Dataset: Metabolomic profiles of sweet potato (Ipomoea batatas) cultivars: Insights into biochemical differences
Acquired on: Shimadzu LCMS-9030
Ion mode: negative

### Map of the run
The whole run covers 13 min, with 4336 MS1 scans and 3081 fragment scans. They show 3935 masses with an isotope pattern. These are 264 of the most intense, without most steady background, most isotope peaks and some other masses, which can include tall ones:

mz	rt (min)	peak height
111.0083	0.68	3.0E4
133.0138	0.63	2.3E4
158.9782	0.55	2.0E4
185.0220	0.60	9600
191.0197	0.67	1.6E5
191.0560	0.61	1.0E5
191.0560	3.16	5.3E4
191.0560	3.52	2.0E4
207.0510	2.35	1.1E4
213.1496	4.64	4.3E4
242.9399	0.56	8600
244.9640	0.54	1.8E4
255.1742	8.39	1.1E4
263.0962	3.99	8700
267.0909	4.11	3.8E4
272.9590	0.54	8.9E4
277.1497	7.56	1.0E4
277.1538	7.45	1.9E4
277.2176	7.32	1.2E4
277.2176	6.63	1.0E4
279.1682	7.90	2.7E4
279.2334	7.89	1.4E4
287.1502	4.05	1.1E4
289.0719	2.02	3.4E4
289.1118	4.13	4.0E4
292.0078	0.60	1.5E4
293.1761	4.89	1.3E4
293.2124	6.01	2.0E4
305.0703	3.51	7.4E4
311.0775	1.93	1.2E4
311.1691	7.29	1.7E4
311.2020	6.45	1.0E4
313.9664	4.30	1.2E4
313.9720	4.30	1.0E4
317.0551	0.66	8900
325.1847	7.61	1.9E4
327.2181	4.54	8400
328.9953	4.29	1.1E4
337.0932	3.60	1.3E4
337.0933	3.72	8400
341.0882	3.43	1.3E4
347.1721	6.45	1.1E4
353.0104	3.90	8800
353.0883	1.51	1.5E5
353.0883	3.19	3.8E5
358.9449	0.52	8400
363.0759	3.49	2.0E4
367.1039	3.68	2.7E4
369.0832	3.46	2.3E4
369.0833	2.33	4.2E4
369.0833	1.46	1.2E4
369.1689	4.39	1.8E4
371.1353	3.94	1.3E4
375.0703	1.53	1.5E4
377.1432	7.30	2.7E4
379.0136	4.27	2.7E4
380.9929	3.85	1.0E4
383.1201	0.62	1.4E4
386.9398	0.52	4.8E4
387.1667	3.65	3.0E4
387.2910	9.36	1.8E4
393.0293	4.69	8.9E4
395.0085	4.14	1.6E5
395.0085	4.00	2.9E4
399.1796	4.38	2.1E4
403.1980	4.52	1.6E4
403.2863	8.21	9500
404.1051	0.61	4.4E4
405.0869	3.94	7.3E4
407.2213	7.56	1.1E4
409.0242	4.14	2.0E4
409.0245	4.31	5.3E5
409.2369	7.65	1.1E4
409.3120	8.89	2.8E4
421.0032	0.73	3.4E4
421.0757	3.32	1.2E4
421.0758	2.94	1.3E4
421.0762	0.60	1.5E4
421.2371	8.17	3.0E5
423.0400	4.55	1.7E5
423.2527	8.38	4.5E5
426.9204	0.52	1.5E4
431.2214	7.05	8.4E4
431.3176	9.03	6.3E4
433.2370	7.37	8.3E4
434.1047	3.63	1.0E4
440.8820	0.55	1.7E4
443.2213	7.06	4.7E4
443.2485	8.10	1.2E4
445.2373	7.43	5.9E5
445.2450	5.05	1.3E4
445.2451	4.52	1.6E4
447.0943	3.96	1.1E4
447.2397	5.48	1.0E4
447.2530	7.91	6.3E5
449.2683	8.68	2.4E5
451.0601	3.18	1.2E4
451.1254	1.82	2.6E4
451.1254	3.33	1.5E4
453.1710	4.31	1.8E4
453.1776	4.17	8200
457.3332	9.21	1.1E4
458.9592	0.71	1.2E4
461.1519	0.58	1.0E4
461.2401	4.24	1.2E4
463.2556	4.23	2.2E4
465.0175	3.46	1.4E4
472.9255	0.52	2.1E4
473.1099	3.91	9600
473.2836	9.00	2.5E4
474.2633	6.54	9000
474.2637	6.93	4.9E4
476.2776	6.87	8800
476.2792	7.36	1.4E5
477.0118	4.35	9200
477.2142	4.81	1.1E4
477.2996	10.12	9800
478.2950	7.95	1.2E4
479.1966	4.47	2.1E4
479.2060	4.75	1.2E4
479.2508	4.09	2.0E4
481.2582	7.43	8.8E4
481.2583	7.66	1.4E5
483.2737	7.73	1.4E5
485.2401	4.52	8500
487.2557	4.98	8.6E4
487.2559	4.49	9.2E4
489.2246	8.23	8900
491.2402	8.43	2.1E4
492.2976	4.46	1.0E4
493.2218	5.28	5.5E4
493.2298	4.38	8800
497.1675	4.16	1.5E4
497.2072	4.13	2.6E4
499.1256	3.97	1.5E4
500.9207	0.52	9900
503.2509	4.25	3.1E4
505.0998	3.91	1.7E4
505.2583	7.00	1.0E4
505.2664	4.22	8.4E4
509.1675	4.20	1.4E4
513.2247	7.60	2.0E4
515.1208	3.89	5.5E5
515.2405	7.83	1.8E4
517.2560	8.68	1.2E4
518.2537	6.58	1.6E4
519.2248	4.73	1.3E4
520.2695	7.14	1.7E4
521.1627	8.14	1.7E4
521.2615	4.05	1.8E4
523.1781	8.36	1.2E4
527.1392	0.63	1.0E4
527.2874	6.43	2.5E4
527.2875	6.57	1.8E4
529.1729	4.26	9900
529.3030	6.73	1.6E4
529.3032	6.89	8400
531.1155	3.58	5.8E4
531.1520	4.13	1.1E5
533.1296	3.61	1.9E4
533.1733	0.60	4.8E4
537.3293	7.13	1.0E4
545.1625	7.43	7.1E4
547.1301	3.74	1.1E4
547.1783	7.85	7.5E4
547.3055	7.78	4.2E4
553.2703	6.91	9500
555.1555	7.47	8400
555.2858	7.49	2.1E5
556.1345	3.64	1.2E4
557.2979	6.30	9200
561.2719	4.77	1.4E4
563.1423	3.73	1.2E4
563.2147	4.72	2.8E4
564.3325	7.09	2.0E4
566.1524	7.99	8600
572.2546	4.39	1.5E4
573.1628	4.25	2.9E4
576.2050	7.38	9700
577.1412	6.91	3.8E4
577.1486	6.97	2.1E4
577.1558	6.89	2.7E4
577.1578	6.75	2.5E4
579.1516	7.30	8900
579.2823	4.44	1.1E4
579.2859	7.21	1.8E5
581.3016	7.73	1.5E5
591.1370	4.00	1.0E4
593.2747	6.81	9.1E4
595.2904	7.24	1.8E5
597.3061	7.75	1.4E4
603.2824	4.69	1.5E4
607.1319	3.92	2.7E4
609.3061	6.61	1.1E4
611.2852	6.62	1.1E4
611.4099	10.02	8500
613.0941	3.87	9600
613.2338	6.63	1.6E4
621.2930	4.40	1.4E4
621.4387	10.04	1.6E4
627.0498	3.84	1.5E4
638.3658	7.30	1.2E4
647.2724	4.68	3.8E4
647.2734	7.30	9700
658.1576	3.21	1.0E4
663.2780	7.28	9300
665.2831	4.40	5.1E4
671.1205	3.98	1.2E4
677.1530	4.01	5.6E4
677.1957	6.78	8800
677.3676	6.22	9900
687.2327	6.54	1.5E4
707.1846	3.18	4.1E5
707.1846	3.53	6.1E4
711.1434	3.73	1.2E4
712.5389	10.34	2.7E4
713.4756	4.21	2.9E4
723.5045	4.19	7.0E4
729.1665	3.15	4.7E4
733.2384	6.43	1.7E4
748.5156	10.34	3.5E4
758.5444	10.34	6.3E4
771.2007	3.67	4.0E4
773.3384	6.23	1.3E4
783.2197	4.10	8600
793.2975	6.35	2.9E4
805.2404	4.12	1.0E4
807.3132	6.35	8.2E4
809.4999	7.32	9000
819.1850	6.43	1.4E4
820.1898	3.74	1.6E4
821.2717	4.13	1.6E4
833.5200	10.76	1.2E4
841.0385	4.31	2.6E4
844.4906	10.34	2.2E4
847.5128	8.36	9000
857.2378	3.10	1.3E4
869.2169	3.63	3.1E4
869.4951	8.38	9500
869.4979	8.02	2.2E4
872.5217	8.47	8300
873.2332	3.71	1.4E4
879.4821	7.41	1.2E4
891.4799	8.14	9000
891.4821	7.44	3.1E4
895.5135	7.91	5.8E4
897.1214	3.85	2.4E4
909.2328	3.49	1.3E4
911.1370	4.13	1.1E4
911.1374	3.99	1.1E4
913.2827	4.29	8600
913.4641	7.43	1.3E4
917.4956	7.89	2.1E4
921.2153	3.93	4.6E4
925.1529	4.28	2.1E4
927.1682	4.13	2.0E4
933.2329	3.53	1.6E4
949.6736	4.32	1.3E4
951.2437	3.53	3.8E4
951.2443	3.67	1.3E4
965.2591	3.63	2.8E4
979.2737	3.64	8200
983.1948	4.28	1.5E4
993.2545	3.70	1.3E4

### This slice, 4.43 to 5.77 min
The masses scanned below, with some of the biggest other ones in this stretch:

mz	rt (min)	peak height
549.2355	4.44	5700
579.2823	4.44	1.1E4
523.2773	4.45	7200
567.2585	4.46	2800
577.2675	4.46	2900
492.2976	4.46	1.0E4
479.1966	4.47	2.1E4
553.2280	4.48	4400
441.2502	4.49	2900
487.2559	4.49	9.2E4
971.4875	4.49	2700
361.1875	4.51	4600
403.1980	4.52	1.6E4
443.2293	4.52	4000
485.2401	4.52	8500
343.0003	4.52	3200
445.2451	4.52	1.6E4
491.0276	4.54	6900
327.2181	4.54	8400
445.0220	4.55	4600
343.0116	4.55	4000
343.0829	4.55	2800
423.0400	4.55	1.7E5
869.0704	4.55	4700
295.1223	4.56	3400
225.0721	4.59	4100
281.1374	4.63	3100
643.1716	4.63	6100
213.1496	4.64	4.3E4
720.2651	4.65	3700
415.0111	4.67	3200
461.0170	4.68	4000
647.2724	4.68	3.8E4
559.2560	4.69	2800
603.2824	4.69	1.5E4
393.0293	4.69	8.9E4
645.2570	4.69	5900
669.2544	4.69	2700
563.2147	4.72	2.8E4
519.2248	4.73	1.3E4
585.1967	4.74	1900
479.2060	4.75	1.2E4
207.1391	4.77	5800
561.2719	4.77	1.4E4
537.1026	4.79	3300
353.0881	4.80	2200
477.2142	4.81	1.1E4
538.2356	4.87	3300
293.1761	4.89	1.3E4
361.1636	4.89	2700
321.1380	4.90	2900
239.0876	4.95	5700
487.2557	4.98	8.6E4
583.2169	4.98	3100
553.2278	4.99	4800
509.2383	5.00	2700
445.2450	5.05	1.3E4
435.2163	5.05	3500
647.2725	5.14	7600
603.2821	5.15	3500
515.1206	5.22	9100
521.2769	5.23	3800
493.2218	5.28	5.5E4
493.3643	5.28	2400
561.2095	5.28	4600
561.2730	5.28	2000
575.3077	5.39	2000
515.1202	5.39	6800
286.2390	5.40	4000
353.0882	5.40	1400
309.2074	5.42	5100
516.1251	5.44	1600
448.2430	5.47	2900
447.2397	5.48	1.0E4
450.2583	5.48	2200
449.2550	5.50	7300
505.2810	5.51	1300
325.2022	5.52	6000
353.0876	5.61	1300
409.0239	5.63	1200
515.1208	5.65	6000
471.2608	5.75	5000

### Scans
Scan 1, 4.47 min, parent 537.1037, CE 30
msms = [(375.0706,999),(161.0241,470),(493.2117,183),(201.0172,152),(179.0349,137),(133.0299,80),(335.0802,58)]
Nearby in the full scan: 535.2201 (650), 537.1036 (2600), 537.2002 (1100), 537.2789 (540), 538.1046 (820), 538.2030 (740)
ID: Ion formula probably C25H22NaO12-. This ion alone may not settle the call.
Peak assignments: 375.0706 C16H16NaO9- | 201.0172 C9H6NaO4- | 179.0349 C9H7O4- | 161.0241 C9H5O3- | 133.0299 C8H5O2-

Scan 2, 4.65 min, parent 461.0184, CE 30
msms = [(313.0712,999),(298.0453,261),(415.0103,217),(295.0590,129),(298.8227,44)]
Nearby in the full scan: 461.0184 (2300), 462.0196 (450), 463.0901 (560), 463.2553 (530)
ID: Ion formula probably C18H14NaO11S-. This ion alone may not settle the call.
Peak assignments: 415.0103 C17H12NaO9S- (loss of CH2O2) | 313.0712 C17H13O6- | 298.0453 C14H11NaO6-• | 295.0590 C15H12NaO5-

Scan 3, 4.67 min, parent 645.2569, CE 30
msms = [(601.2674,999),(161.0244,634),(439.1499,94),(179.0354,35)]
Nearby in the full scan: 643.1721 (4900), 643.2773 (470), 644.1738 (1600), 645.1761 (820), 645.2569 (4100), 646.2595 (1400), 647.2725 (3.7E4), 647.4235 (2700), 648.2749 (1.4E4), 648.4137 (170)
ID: Ion formula probably C33H41O13-.

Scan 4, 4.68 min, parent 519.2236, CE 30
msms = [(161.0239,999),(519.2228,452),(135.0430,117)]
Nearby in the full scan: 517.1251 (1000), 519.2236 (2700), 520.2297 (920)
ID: Ion formula probably C27H35O10-.
Peak assignments: 519.2228 precursor | 161.0239 C9H5O3-

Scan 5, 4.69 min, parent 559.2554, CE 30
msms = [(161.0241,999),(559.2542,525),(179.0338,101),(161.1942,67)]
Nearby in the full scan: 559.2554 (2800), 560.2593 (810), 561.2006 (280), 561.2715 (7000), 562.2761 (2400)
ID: Ion formula probably C30H39O10-.
Peak assignments: 559.2542 precursor | 161.0241 C9H5O3-

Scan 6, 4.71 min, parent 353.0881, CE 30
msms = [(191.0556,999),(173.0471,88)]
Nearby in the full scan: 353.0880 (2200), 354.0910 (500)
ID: Likely Chlorogenic Acid, O=C(C=Cc1ccc(O)c(O)c1)OC1CC(O)(C(=O)O)CC(O)C1O or a close isomer (C16H18O9, [M-H]-).
Possible structures for C16H18O9 [M-H]- (probability): Chlorogenic Acid, O=C(C=Cc1ccc(O)c(O)c1)OC1CC(O)(C(=O)O)CC(O)C1O: 22% | 1-Caffeoylquinic acid, O=C(C=Cc1ccc(O)c(O)c1)OC1(C(=O)O)CC(O)C(O)C(O)C1: 10% | Cryptochlorogenic acid, O=C(C=Cc1ccc(O)c(O)c1)OC1C(O)CC(O)(C(=O)O)CC1O: 9% | not listed: 59%
Peak assignments: 191.0556 C7H11O6-

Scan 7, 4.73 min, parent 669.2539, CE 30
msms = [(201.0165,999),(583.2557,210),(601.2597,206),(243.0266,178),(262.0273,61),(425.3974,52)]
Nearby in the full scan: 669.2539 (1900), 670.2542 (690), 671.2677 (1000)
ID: Ion formula probably C33H42NaO13-. This ion alone may not settle the call.
Peak assignments: 583.2557 C32H39O10- (loss of CH3NaO3) | 243.0266 C11H8NaO5- | 201.0165 C9H6NaO4-

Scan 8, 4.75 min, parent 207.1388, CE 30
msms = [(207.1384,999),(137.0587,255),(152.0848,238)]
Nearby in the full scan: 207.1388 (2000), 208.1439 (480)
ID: Ion formula probably C13H19O2-. This scan alone may not settle the call.

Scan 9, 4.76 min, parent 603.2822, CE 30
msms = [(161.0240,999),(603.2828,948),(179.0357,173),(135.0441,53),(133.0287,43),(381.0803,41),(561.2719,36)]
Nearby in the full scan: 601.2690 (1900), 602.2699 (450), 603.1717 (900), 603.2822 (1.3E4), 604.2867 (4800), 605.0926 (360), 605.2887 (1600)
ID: Ion formula probably C32H43O11-.
Peak assignments: 603.2828 precursor | 179.0357 C9H7O4- | 161.0240 C9H5O3- | 135.0441 C8H7O2- | 133.0287 C8H5O2-

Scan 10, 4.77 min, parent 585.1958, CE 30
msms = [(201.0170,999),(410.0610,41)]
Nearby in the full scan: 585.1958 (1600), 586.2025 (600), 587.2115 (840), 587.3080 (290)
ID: C28H34NaO12-; most likely C28H36O12 as [M+Na-2H]-. No structure assigned. This ion alone may not settle the call.
Peak assignments: 201.0170 C9H6NaO4-

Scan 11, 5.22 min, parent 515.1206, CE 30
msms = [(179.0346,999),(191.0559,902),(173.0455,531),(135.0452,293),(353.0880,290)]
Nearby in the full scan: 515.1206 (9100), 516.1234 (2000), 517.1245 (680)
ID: Likely 3,4-di-O-caffeoylquinic acid, O=C(C=Cc1ccc(O)c(O)c1)OC1CC(O)(C(=O)O)CC(O)C1OC(=O)C=Cc1ccc(O)c(O)c1 (C25H24O12, [M-H]-). Class: Organooxygen compounds.
Possible structures for C25H24O12 [M-H]- (probability): 3,4-di-O-caffeoylquinic acid, O=C(C=Cc1ccc(O)c(O)c1)OC1CC(O)(C(=O)O)CC(O)C1OC(=O)C=Cc1ccc(O)c(O)c1: 70% | Isochlorogenic acid A, O=C(C=Cc1ccc(O)c(O)c1)OC1CC(O)(C(=O)O)CC(OC(=O)C=Cc2ccc(O)c(O)c2)C1O: 5% | not listed: 25%
Peak assignments: 353.0880 C16H17O9- | 191.0559 C7H11O6- quinate | 179.0346 C9H7O4- caffeate | 173.0455 C7H9O5- | 135.0452 C8H7O2- (piece *C=Cc1ccc(O)c(O)c1)

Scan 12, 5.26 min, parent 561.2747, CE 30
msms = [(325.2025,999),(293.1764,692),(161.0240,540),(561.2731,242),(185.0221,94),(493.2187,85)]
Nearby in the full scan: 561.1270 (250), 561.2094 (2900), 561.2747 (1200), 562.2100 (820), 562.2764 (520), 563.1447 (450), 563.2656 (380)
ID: Tentative formulas, best first: C30H42ClN2O6-, score 0.27. The spectrum may be mixed.

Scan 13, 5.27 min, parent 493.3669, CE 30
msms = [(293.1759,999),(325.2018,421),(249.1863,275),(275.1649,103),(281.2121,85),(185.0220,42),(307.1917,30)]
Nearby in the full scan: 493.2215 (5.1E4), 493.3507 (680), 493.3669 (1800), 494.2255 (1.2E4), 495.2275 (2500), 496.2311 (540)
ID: Tentative formulas, best first: C28H49N2O5-, score 0.22. The spectrum may be mixed.

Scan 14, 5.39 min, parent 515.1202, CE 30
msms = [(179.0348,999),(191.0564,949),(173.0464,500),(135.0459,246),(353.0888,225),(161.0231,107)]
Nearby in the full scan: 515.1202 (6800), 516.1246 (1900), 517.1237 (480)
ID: Likely 3,4-di-O-caffeoylquinic acid, O=C(C=Cc1ccc(O)c(O)c1)OC1CC(O)(C(=O)O)CC(O)C1OC(=O)C=Cc1ccc(O)c(O)c1 (C25H24O12, [M-H]-). Class: Organooxygen compounds.
Possible structures for C25H24O12 [M-H]- (probability): 3,4-di-O-caffeoylquinic acid, O=C(C=Cc1ccc(O)c(O)c1)OC1CC(O)(C(=O)O)CC(O)C1OC(=O)C=Cc1ccc(O)c(O)c1: 70% | Isochlorogenic acid A, O=C(C=Cc1ccc(O)c(O)c1)OC1CC(O)(C(=O)O)CC(OC(=O)C=Cc2ccc(O)c(O)c2)C1O: 5% | not listed: 25%
Peak assignments: 191.0564 C7H11O6- quinate | 179.0348 C9H7O4- caffeate | 135.0459 C8H7O2- (piece *C=Cc1ccc(O)c(O)c1)

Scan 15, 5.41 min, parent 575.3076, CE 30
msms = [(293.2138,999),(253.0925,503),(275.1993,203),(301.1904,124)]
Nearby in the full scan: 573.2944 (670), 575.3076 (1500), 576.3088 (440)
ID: Ion formula probably C28H47O12-. This scan alone may not settle the call.

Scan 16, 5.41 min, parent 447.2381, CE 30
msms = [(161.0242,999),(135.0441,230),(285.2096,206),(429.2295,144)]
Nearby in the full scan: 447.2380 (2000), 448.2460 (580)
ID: The ion is C25H35O7-. This scan alone may not settle the call.
Peak assignments: 161.0242 C9H5O3- | 135.0441 C8H7O2-

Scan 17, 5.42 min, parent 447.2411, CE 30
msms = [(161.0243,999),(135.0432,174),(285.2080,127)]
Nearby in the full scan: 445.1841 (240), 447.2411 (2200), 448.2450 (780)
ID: C25H35O7-; most likely C25H36O7 as [M-H]-. No structure assigned. This scan alone may not settle the call.
Peak assignments: 161.0243 C9H5O3-

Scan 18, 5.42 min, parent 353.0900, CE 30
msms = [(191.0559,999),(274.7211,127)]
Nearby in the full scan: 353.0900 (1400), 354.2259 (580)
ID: Likely Chlorogenic Acid, O=C(C=Cc1ccc(O)c(O)c1)OC1CC(O)(C(=O)O)CC(O)C1O (C16H18O9, [M-H]-). This scan alone may not settle the call.
Possible structures for C16H18O9 [M-H]- (probability): Chlorogenic Acid, O=C(C=Cc1ccc(O)c(O)c1)OC1CC(O)(C(=O)O)CC(O)C1O: 77% | Cryptochlorogenic acid, O=C(C=Cc1ccc(O)c(O)c1)OC1C(O)CC(O)(C(=O)O)CC1O: 3% | not listed: 20%
Peak assignments: 191.0559 C7H11O6- quinate

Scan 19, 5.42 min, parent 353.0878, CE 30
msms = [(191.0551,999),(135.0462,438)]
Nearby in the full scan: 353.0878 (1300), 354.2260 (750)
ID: Likely Chlorogenic Acid, O=C(C=Cc1ccc(O)c(O)c1)OC1CC(O)(C(=O)O)CC(O)C1O (C16H18O9, [M-H]-).
Possible structures for C16H18O9 [M-H]- (probability): Chlorogenic Acid, O=C(C=Cc1ccc(O)c(O)c1)OC1CC(O)(C(=O)O)CC(O)C1O: 84% | Cryptochlorogenic acid, O=C(C=Cc1ccc(O)c(O)c1)OC1C(O)CC(O)(C(=O)O)CC1O: 4% | not listed: 12%
Peak assignments: 191.0551 C7H11O6- quinate

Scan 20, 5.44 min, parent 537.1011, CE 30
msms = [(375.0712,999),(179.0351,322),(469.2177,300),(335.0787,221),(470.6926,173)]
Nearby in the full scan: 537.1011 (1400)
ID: [M+Na-2H]- of C25H24O12; best candidate, uncertain: 3,4-di-O-caffeoylquinic acid, O=C(C=Cc1ccc(O)c(O)c1)OC1CC(O)(C(=O)O)CC(O)C1OC(=O)C=Cc1ccc(O)c(O)c1. This ion alone may not settle the call.
Peak assignments: 375.0712 C18H15O9- | 179.0351 C9H7O4-

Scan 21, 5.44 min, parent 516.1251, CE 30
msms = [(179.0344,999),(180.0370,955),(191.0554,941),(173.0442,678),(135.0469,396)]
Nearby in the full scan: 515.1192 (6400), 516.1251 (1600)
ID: The ion is C25H23O12-. What was isolated is the M+1 isotope of that ion.

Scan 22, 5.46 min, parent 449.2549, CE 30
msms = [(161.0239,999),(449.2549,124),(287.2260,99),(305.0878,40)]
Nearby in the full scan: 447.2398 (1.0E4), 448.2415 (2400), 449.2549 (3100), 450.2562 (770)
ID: C25H37O7-; most likely C25H38O7 as [M-H]-. No structure assigned.
Possible structures for C25H38O7 [M-H]- (probability): O=C(O)CCCCCCCCC(CCCCCCO)OC(=O)C=Cc1ccc(O)c(O)c1 (in silico): 11% | not listed: 89%
Peak assignments: 449.2549 precursor | 161.0239 C9H5O3-

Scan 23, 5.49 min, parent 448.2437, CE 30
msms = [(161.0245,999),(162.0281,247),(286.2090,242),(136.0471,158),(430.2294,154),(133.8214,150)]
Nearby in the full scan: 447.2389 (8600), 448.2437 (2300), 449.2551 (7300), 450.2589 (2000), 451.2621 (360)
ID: Ion formula probably C25H35O7-. What was isolated is the M+1 isotope of that ion.

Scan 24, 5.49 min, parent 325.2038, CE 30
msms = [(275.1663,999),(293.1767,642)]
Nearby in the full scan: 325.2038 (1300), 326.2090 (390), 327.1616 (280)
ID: The ion is C18H29O5-.

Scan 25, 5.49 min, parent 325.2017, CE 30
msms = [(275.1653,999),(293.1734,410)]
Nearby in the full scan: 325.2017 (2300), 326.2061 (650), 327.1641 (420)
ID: The ion is C18H29O5-.
Peak assignments: 275.1653 C17H23O3-

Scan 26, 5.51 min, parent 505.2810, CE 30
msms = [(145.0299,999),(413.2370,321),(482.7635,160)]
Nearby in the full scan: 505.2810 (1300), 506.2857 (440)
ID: Ion formula probably C28H41O8-.
Peak assignments: 145.0299 C9H5O2-

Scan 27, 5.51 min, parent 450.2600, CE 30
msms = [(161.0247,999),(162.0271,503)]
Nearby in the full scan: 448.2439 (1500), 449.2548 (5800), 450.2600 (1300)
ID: Ion formula probably C25H37O7-. What was isolated is the M+1 isotope of that ion.

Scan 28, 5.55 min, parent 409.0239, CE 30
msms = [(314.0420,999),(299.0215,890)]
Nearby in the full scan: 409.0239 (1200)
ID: C17H13O10S-; most likely C17H14O10S as [M-H]-. No structure assigned.
Peak assignments: 314.0420 C16H10O7-•

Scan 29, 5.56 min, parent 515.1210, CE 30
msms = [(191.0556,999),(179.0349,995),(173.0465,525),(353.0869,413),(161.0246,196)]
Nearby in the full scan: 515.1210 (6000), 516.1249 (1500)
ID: Likely 3,4-di-O-caffeoylquinic acid, O=C(C=Cc1ccc(O)c(O)c1)OC1CC(O)(C(=O)O)CC(O)C1OC(=O)C=Cc1ccc(O)c(O)c1 (C25H24O12, [M-H]-).
Possible structures for C25H24O12 [M-H]- (probability): 3,4-di-O-caffeoylquinic acid, O=C(C=Cc1ccc(O)c(O)c1)OC1CC(O)(C(=O)O)CC(O)C1OC(=O)C=Cc1ccc(O)c(O)c1: 70% | Isochlorogenic acid A, O=C(C=Cc1ccc(O)c(O)c1)OC1CC(O)(C(=O)O)CC(OC(=O)C=Cc2ccc(O)c(O)c2)C1O: 5% | not listed: 25%
Peak assignments: 353.0869 C16H17O9- | 191.0556 C7H11O6- quinate | 179.0349 C9H7O4- caffeate | 161.0246 C9H5O3- (piece *C(=O)C=Cc1ccc(O)c(O)c1)

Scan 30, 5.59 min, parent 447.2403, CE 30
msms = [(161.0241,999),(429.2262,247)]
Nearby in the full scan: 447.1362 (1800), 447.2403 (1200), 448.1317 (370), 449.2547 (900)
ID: Ion formula probably C25H35O7-. The spectrum may be mixed.
Peak assignments: 161.0241 C9H5O3-

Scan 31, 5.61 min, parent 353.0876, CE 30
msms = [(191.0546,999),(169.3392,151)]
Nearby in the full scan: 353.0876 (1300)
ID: The ion is C16H17O9-. This scan alone may not settle the call.

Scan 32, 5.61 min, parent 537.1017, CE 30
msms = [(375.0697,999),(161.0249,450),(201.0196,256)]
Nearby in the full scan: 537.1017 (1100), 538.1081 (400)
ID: The ion is C25H22NaO12-. Class: Organooxygen compounds. This ion alone may not settle the call.
Peak assignments: 375.0697 C16H16NaO9- | 161.0249 C9H5O3-

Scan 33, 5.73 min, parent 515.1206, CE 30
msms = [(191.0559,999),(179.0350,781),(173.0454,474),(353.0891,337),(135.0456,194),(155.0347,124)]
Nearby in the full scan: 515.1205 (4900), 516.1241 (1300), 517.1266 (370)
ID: Likely 3,4-di-O-caffeoylquinic acid, O=C(C=Cc1ccc(O)c(O)c1)OC1CC(O)(C(=O)O)CC(O)C1OC(=O)C=Cc1ccc(O)c(O)c1 (C25H24O12, [M-H]-).
Possible structures for C25H24O12 [M-H]- (probability): 3,4-di-O-caffeoylquinic acid, O=C(C=Cc1ccc(O)c(O)c1)OC1CC(O)(C(=O)O)CC(O)C1OC(=O)C=Cc1ccc(O)c(O)c1: 70% | Isochlorogenic acid A, O=C(C=Cc1ccc(O)c(O)c1)OC1CC(O)(C(=O)O)CC(OC(=O)C=Cc2ccc(O)c(O)c2)C1O: 5% | not listed: 25%
Peak assignments: 191.0559 C7H11O6- quinate | 179.0350 C9H7O4- caffeate | 173.0454 C7H9O5- | 155.0347 C7H7O4- | 135.0456 C8H7O2- (piece *C=Cc1ccc(O)c(O)c1)

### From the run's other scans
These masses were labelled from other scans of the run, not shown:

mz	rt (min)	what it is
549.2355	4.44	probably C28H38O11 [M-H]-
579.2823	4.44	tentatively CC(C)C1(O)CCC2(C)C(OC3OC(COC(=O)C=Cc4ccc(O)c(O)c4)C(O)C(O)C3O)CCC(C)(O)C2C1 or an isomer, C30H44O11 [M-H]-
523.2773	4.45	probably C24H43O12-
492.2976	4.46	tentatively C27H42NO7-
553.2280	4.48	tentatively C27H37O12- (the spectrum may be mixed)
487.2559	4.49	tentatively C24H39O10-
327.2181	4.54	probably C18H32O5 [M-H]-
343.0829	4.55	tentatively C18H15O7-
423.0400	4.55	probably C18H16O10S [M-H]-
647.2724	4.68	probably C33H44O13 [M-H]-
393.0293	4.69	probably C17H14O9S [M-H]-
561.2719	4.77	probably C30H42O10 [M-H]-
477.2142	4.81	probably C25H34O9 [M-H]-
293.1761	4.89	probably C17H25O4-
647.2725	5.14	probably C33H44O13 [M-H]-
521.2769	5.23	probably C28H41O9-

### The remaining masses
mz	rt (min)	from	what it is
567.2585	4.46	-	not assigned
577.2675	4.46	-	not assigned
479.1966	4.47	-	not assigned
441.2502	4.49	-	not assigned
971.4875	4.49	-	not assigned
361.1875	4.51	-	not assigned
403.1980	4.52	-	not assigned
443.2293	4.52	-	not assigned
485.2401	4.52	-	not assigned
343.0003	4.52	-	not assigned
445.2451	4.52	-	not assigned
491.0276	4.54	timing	probably [M-H+HCOONa]- of the molecule that gives 423.0400 (C18H16O10S)
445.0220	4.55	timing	probably [M+Na-2H]- of the molecule that gives 423.0400 (C18H16O10S)
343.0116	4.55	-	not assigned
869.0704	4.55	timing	probably [2M+Na-2H]- of the molecule that gives 423.0400 (C18H16O10S)
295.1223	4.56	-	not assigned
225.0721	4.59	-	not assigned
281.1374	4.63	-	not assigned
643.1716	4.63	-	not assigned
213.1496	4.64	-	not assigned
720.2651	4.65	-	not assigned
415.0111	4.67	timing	probably [M+Na-2H]- of the molecule that gives 393.0293 (C17H14O9S)
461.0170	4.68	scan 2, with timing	probably [M-H+HCOONa]- of the molecule that gives 393.0293 (C17H14O9S)
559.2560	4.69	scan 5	tentatively C30H39O10-
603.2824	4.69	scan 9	tentatively C32H43O11-
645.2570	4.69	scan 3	tentatively C33H41O13-
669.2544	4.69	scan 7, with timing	probably [M+Na-2H]- of the molecule that gives 647.2724 (C33H44O13)
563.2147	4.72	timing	probably [M-H]- of the molecule that gives 585.1967 (C28H36O12)
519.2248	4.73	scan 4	tentatively C27H35O10-
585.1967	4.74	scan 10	probably C28H36O12 [M+Na-2H]-
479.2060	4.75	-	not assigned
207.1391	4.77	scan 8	tentatively C13H19O2-
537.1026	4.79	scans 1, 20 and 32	tentatively 3,4-di-O-caffeoylquinic acid, C25H24O12 [M+Na-2H]-
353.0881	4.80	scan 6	likely Chlorogenic Acid or an isomer, C16H18O9 [M-H]-
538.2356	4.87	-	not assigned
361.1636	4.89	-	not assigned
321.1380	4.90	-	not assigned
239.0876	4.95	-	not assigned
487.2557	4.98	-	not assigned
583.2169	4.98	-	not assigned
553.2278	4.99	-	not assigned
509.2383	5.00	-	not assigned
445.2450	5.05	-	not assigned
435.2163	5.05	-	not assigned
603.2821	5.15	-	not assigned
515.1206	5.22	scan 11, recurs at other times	likely 3,4-di-O-caffeoylquinic acid, C25H24O12 [M-H]- (perhaps background, or a peak's tail)
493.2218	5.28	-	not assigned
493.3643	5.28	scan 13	not assigned
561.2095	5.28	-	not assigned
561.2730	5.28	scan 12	not assigned
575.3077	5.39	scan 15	tentatively C28H47O12-
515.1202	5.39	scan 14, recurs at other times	likely 3,4-di-O-caffeoylquinic acid, C25H24O12 [M-H]- (perhaps background, or a peak's tail)
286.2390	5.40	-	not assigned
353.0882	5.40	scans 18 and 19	likely Chlorogenic Acid, C16H18O9 [M-H]-
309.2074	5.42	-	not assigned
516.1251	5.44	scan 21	perhaps an isotope peak of C25H23O12-
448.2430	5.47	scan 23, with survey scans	probably an isotope peak of 447.2397
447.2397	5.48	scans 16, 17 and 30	probably C25H36O7 [M-H]-
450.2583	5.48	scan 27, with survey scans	probably an isotope peak of 449.2550
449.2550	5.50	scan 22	probably C25H38O7 [M-H]-
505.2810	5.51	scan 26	tentatively C28H41O8-
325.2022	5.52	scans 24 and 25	probably C18H29O5-
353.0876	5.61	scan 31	probably C16H17O9-
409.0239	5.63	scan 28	probably C17H14O10S [M-H]-
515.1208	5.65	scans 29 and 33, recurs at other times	likely 3,4-di-O-caffeoylquinic acid, C25H24O12 [M-H]- (perhaps background, or a peak's tail)
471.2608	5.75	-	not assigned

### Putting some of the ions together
- At 4.55 min, 4 masses probably come from one molecule, C18H16O10S: 423.0400 [M-H]-, 445.0220 [M+Na-2H]-, 491.0276 [M-H+HCOONa]- and 869.0704 [2M+Na-2H]-.
- At 4.68 min, 2 masses probably come from one molecule, C33H44O13: 647.2724 [M-H]- and 669.2544 [M+Na-2H]-.
- At 4.69 min, 3 masses probably come from one molecule, C17H14O9S: 393.0293 [M-H]-, 415.0111 [M+Na-2H]- and 461.0170 [M-H+HCOONa]-.
- At 4.74 min, 2 masses probably come from one molecule, C28H36O12: 585.1967 [M+Na-2H]- and 563.2147 [M-H]-.